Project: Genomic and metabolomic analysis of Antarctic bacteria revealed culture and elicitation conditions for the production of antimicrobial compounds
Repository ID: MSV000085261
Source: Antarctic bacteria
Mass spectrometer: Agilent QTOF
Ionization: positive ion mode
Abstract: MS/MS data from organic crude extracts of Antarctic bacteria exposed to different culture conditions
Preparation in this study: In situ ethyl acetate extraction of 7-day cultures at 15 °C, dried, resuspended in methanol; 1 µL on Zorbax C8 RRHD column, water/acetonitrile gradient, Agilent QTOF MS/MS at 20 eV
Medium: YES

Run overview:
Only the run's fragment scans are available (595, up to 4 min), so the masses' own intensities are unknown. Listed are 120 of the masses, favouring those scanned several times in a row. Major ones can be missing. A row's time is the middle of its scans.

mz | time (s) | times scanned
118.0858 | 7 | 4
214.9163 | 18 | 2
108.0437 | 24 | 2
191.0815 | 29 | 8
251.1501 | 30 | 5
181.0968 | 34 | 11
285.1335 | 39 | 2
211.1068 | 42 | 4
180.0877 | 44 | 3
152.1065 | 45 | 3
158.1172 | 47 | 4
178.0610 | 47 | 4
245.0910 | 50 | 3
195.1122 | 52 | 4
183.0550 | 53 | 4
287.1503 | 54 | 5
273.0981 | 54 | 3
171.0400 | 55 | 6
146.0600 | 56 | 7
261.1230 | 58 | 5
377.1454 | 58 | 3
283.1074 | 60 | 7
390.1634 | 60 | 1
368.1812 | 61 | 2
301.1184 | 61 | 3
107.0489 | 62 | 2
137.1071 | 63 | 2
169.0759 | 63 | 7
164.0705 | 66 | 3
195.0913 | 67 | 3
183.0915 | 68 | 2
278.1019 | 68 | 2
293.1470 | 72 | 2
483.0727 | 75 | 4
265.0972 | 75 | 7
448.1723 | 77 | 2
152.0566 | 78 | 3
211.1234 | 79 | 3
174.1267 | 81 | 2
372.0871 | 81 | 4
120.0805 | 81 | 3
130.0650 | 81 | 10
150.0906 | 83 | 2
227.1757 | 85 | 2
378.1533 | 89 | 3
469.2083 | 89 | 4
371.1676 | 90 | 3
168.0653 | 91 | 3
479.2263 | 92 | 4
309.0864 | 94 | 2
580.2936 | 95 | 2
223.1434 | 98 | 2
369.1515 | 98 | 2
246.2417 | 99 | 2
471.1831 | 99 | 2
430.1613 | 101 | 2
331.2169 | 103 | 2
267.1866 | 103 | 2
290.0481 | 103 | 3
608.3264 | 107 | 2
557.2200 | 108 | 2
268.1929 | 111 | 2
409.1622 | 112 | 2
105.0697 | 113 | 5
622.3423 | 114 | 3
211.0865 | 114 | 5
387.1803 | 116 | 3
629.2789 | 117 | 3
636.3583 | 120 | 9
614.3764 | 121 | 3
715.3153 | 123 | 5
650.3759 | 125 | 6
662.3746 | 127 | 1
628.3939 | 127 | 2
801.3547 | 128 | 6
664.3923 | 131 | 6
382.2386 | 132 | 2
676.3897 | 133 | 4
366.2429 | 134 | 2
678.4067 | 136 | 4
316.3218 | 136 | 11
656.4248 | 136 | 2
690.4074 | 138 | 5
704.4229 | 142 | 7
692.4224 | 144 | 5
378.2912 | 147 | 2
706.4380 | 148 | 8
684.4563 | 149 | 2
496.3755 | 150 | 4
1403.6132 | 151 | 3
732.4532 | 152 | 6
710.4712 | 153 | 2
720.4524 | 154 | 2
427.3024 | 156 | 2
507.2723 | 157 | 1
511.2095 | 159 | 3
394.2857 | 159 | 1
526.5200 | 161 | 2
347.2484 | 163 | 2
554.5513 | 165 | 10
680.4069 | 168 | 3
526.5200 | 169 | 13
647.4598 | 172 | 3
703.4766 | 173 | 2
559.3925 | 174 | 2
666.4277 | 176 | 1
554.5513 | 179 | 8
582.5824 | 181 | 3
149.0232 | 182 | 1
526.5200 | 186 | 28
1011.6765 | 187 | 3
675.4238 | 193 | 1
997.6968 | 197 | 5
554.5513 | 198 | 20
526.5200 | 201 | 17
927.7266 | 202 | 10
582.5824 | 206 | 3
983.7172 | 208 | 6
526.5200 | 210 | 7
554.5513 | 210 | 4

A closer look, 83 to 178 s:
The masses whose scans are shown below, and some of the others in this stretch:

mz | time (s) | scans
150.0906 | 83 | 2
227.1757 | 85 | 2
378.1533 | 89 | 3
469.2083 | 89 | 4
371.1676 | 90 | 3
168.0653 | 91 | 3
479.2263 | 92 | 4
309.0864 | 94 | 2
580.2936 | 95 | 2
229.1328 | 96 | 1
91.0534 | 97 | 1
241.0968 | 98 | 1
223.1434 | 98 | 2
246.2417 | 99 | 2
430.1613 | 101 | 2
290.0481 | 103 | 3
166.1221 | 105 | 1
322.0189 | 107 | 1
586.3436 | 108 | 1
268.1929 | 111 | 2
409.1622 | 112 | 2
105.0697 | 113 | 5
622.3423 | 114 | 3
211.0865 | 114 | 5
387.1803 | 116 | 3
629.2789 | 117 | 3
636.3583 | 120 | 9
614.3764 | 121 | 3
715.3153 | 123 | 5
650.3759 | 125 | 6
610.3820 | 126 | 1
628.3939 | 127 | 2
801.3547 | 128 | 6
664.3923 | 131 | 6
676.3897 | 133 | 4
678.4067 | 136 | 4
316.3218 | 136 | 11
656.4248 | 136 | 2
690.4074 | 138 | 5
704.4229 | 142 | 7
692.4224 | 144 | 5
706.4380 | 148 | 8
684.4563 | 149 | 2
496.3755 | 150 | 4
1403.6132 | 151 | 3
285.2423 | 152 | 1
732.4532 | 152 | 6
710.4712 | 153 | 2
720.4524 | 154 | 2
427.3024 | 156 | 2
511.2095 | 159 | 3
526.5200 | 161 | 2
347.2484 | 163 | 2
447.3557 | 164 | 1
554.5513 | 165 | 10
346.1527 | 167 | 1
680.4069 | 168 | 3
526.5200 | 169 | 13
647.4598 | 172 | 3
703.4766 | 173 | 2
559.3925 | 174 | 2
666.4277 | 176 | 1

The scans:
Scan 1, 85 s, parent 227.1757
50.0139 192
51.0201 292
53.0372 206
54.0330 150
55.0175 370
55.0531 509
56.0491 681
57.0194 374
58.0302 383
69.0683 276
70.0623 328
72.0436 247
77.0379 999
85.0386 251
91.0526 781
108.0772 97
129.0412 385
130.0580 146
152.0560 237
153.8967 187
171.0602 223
Tentative composition C12H23N2O2+. A better scan would help confirm this. (p = 0.72).
Ranked candidates for C12H22N2O2 [M+H]+: 1-N,2-N-bis(prop-2-enoxy)cyclohexane-1,2-diamine, C=CCONC1CCCCC1NOCC=C 27% | 1-(2-aminoethylamino)-2-cyclooct-2-yn-1-yloxyethanol, NCCNC(O)COC1C#CCCCCC1 3% | not listed 70%
Assigned peaks: m/z 53.0372 C4H5+ | m/z 54.0330 C3H4N+ | m/z 55.0175 C3H3O+ | m/z 55.0531 C4H7+ | m/z 56.0491 C3H6N+ | m/z 69.0683 C5H9+ | m/z 72.0436 C3H6NO+ | m/z 77.0379 C6H5+ | m/z 85.0386 C3H5N2O+ | m/z 91.0526 C7H7+

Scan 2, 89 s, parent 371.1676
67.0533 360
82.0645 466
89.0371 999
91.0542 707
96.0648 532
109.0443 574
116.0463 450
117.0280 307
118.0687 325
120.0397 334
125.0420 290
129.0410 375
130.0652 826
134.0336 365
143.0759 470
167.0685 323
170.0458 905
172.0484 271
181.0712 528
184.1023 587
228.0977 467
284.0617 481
By mass alone: 130.0652 C9H8N+, 91.0542 C7H7+.

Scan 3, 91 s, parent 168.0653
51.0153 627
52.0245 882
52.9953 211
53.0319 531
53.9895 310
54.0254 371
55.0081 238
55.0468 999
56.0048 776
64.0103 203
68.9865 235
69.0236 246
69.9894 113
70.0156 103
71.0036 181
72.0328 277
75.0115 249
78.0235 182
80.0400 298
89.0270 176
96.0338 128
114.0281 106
Tentative composition C8H10NO3+. A better scan would help confirm this. Much of the strong signal is not assigned to this ion.

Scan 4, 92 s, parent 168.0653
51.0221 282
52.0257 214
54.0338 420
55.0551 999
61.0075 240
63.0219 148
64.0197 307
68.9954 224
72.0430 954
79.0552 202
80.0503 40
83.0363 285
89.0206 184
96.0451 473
C8H10NO3+; most likely C8H9NO3 as [M+H]+. No structure assigned. (p = 0.90).
Ranked candidates for C8H9NO3 [M+H]+: [C-]#[N+]C12C=CC(O)(C(C)O)C1O2 17% | not listed 83%
Assigned peaks: m/z 51.0221 C4H3+ | m/z 54.0338 C3H4N+ | m/z 55.0551 C4H7+ | m/z 63.0219 C5H3+ | m/z 68.9954 C3HO2+ (loss of C5H9NO) | m/z 72.0430 C3H6NO+ (loss of C5H4O2) | m/z 79.0552 C6H7+ (loss of C2H3NO3) | m/z 80.0503 C5H6N+ (loss of C3H4O3) | m/z 96.0451 C5H6NO+ (loss of C3H4O2)

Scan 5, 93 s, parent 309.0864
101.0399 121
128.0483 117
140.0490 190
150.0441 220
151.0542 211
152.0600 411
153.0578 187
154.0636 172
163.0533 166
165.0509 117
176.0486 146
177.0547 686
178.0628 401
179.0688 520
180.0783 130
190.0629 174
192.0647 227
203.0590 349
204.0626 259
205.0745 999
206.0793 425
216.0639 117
C17H13N2O4+; most likely C17H12N2O4 as [M+H]+. No structure assigned. (p = 0.94).
Ranked candidates for C17H12N2O4 [M+H]+: Flazin, O=C(O)c1cc2c([nH]c3ccccc32)c(-c2ccc(CO)o2)n1 36% | O=C(O)C(=Cc1c[nH]c2ncccc12)c1ccc2c(c1)OCO2 4% | not listed 60%
Assigned peaks: m/z 101.0399 C8H5+ | m/z 128.0483 C9H6N+ | m/z 140.0490 C10H6N+ | m/z 151.0542 C12H7+ | m/z 154.0636 C11H8N+ | m/z 163.0533 C13H7+ | m/z 177.0547 C10H9O3+ | m/z 178.0628 C13H8N+ | m/z 190.0629 C14H8N+ | m/z 205.0745 C14H9N2+ | m/z 216.0639 C12H10NO3+ (loss of C5H3NO)

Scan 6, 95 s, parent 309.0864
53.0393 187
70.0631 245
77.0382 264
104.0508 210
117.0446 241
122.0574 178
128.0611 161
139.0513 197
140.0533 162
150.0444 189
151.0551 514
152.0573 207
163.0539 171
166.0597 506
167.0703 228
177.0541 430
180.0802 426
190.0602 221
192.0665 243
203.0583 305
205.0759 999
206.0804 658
Tentatively COC(=O)C1(O)c2ccccc2N=C2C(=O)c3ccccc3N21 (C17H12N2O4, [M+H]+). (p = 0.68).
Ranked candidates for C17H12N2O4 [M+H]+: COC(=O)C1(O)c2ccccc2N=C2C(=O)c3ccccc3N21 68% | not listed 32%
Assigned peaks: m/z 53.0393 C4H5+ | m/z 77.0382 C6H5+ | m/z 104.0508 C7H6N+ | m/z 117.0446 C7H5N2+ | m/z 139.0513 C6H7N2O2+ | m/z 151.0551 C12H7+ | m/z 163.0539 C13H7+ | m/z 177.0541 C10H9O3+ | m/z 180.0802 C13H10N+ | m/z 205.0759 C14H9N2+

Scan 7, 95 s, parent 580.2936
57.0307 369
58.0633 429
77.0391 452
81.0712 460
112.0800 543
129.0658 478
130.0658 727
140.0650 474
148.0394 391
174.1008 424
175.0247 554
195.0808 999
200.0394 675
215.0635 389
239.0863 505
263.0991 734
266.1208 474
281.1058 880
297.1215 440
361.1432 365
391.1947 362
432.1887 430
By mass alone: 81.0712 C6H9+, 77.0391 C6H5+, 58.0633 C3H8N+.

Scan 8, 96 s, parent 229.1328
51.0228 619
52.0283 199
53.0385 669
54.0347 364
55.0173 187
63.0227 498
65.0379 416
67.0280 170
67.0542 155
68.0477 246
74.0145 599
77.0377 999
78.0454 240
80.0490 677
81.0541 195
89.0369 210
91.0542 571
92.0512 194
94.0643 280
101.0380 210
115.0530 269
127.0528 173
Tentative composition C14H17N2O+. (p = 0.58).
Ranked candidates for C14H16N2O [M+H]+: COc1ccc(C2NCCn3cccc32)cc1 15% | not listed 85%
Assigned peaks: m/z 51.0228 C4H3+ | m/z 53.0385 C4H5+ | m/z 54.0347 C3H4N+ | m/z 55.0173 C3H3O+ | m/z 63.0227 C5H3+ | m/z 65.0379 C5H5+ | m/z 67.0280 C3H3N2+ | m/z 67.0542 C5H7+ | m/z 68.0477 C4H6N+ | m/z 77.0377 C6H5+ | m/z 80.0490 C5H6N+ | m/z 89.0369 C7H5+ | m/z 91.0542 C7H7+ | m/z 94.0643 C6H8N+ | m/z 101.0380 C8H5+ | m/z 115.0530 C9H7+ | m/z 127.0528 C10H7+

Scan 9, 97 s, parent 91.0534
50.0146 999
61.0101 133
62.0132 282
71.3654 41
Tentative composition C7H7+. (p = 0.83)

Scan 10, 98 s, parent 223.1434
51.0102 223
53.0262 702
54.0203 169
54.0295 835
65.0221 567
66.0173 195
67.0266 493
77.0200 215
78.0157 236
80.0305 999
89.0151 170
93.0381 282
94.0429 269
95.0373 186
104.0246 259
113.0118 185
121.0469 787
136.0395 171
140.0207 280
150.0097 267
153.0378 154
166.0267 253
Tentative composition C12H19N2O2+. A better scan would help confirm this. Much of the strong signal is not assigned to this ion.

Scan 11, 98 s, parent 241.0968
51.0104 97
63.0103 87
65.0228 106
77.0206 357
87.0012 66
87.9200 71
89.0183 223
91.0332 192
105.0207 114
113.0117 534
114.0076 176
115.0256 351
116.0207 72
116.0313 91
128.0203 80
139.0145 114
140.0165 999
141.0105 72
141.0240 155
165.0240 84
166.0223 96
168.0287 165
Tentative composition C14H13N2O2+. A better scan would help confirm this. Much of the strong signal is not assigned to this ion.

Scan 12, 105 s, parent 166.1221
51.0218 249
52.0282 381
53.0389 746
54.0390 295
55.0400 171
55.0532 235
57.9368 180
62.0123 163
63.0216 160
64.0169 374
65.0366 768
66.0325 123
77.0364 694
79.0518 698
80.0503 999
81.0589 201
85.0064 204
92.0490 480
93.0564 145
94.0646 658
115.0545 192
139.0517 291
Composition C10H16NO+; not identified further. (p = 0.91).
Assigned peaks: m/z 51.0218 C4H3+ | m/z 53.0389 C4H5+ | m/z 55.0532 C4H7+ | m/z 63.0216 C5H3+ | m/z 64.0169 C4H2N+ | m/z 66.0325 C4H4N+ | m/z 80.0503 C5H6N+ (loss of C5H10O) | m/z 92.0490 C6H6N+ (loss of C4H10O) | m/z 94.0646 C6H8N+ (loss of C4H8O)

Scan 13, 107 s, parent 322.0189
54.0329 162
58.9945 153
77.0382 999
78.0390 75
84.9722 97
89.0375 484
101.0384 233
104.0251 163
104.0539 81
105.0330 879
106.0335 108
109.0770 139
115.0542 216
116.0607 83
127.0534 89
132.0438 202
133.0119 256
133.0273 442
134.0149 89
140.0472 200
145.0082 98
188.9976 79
By mass alone: 115.0542 C9H7+, 109.0770 C6H9N2+, 101.0384 C8H5+, 54.0329 C3H4N+.

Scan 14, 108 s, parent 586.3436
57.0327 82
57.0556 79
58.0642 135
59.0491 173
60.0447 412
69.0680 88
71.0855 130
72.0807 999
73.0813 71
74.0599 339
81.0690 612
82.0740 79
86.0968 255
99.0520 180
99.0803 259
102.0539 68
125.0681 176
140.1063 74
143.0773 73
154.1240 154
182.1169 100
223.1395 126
By mass alone: 102.0539 C4H8NO2+, 86.0968 C5H12N+, 74.0599 C3H8NO+, 72.0807 C4H10N+, 71.0855 C5H11+, 60.0447 C2H6NO+, 59.0491 C3H7O+, 58.0642 C3H8N+, 57.0327 C3H5O+.

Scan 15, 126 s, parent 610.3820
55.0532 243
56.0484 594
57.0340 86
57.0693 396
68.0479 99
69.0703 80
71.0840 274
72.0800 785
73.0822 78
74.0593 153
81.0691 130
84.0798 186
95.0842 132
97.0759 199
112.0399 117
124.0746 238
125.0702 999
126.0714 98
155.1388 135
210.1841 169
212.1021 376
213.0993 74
By mass alone: 112.0399 C5H6NO2+, 97.0759 C5H9N2+, 84.0798 C5H10N+, 74.0593 C3H8NO+, 72.0800 C4H10N+, 71.0840 C5H11+, 69.0703 C5H9+, 57.0693 C4H9+, 57.0340 C3H5O+, 56.0484 C3H6N+, 55.0532 C4H7+.

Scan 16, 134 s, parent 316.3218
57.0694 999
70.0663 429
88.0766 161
Composition C19H42NO2+; not identified further. (p = 1.00). Likely class: Fatty Acyls.
Assigned peaks: m/z 57.0694 C4H9+

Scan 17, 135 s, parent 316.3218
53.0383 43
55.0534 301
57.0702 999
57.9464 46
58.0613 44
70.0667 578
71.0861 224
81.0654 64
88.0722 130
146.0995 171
Composition C19H42NO2+; not identified further. (p = 0.96).
Assigned peaks: m/z 53.0383 C4H5+ | m/z 55.0534 C4H7+ | m/z 57.0702 C4H9+ | m/z 71.0861 C5H11+

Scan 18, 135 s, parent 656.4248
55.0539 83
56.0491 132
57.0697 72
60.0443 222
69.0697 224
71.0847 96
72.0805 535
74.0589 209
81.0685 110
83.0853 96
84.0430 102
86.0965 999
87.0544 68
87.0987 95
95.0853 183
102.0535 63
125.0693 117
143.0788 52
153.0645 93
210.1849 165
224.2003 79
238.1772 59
Composition C32H58N5O9+; not identified further. (p = 0.94).
Assigned peaks: m/z 55.0539 C4H7+ | m/z 56.0491 C3H6N+ | m/z 57.0697 C4H9+ | m/z 60.0443 C2H6NO+ | m/z 69.0697 C5H9+ | m/z 71.0847 C5H11+ | m/z 72.0805 C4H10N+ | m/z 74.0589 C3H8NO+ | m/z 81.0685 C6H9+ | m/z 83.0853 C6H11+ | m/z 86.0965 C5H12N+ | m/z 87.0544 C3H7N2O+ | m/z 95.0853 C7H11+ | m/z 153.0645 C7H9N2O2+ | m/z 210.1849 C13H24NO+ | m/z 224.2003 C14H26NO+

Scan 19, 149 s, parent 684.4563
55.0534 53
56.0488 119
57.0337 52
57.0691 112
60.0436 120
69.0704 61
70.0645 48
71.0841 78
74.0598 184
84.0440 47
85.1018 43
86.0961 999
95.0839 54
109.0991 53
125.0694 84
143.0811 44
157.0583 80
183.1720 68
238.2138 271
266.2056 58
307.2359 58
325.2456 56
Composition C34H62N5O9+; not identified further. (p = 0.97).
Assigned peaks: m/z 55.0534 C4H7+ | m/z 56.0488 C3H6N+ | m/z 57.0337 C3H5O+ | m/z 57.0691 C4H9+ | m/z 60.0436 C2H6NO+ | m/z 69.0704 C5H9+ | m/z 70.0645 C4H8N+ | m/z 71.0841 C5H11+ | m/z 74.0598 C3H8NO+ | m/z 84.0440 C4H6NO+ | m/z 85.1018 C6H13+ | m/z 86.0961 C5H12N+ | m/z 95.0839 C7H11+ | m/z 143.0811 C6H11N2O2+ | m/z 266.2056 C11H28N3O4+

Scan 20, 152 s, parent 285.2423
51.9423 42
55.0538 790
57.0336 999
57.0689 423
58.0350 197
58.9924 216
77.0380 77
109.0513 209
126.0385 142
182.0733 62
Composition C17H33O3+; not identified further. (p = 0.96).
Assigned peaks: m/z 55.0538 C4H7+ | m/z 57.0336 C3H5O+ | m/z 57.0689 C4H9+ | m/z 77.0380 C6H5+

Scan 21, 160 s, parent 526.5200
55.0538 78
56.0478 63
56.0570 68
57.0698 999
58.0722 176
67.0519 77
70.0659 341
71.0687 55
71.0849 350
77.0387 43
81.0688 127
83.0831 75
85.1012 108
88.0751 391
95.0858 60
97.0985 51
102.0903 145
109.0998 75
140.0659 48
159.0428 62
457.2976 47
Composition C33H68NO3+; not identified further. (p = 0.96).
Assigned peaks: m/z 55.0538 C4H7+ | m/z 57.0698 C4H9+ | m/z 71.0849 C5H11+ | m/z 77.0387 C6H5+ | m/z 81.0688 C6H9+ | m/z 85.1012 C6H13+ | m/z 95.0858 C7H11+ | m/z 109.0998 C8H13+

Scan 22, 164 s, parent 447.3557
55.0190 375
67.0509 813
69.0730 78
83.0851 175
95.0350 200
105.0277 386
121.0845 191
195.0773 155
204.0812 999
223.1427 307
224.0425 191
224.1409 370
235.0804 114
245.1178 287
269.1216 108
By mass alone: 121.0845 C5H13O3+, 83.0851 C6H11+, 55.0190 C3H3O+.

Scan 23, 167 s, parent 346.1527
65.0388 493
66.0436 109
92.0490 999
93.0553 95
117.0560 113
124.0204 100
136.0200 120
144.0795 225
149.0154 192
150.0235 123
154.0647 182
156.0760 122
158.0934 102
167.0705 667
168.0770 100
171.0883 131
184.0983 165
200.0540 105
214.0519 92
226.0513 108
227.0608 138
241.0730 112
Neutral losses: C6H10O5 to 184.0983. By mass alone: 65.0388 C5H5+.

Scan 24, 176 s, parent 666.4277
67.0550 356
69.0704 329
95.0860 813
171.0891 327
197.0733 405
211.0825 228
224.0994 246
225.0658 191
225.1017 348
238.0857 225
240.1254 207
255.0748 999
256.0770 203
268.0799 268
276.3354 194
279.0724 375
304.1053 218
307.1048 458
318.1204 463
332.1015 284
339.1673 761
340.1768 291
By mass alone: 95.0860 C7H11+, 69.0704 C5H9+, 67.0550 C5H7+.

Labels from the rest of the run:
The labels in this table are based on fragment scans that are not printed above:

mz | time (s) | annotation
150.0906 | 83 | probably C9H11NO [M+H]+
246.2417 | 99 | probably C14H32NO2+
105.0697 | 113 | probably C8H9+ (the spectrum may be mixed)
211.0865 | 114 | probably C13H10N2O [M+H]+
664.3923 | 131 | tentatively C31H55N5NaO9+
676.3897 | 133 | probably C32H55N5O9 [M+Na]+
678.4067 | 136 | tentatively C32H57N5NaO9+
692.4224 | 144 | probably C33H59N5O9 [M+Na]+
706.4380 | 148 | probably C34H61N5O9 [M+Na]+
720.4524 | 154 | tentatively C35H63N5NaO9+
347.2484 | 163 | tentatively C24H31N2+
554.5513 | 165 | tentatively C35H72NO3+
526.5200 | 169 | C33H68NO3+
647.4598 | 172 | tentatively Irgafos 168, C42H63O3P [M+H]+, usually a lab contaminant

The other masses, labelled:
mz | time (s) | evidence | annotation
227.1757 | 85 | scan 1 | tentatively C12H23N2O2+
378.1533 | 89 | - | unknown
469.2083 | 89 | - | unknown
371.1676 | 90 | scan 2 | unknown
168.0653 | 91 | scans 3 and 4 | probably C8H9NO3 [M+H]+
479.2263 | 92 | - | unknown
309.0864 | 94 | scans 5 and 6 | tentatively COC(=O)C1(O)c2ccccc2N=C2C(=O)c3ccccc3N21, C17H12N2O4 [M+H]+
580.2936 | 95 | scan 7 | unknown
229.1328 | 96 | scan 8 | tentatively C14H17N2O+
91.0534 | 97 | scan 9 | tentatively C7H7+
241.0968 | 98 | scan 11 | tentatively C14H13N2O2+ (the spectrum may be mixed)
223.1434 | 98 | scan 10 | tentatively C12H19N2O2+ (the spectrum may be mixed)
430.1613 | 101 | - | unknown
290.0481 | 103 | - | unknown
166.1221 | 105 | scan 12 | C10H16NO+
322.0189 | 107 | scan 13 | unknown
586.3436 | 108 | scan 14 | unknown
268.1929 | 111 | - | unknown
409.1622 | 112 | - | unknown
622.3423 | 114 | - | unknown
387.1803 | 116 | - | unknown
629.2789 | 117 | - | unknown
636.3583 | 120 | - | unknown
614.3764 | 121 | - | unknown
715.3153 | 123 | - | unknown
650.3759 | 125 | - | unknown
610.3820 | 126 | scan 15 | unknown
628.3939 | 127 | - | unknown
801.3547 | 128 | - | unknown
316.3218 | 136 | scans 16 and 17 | C19H42NO2+
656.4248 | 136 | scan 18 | C32H58N5O9+
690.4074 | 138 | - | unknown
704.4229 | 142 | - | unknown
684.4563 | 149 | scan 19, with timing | probably [M+H]+ of the molecule that gives 706.4380 (C34H61N5O9)
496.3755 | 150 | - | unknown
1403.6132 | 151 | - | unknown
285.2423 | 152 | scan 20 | C17H33O3+
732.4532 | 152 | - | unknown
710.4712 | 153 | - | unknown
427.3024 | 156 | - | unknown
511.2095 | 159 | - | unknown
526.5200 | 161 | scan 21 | C33H68NO3+
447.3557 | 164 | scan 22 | unknown
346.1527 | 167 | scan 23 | unknown
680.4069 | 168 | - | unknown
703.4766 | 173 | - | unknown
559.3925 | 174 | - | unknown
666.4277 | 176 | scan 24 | unknown

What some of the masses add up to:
- At 148 s, 2 masses probably come from one molecule, C34H61N5O9: 706.4380 [M+Na]+ and 684.4563 [M+H]+.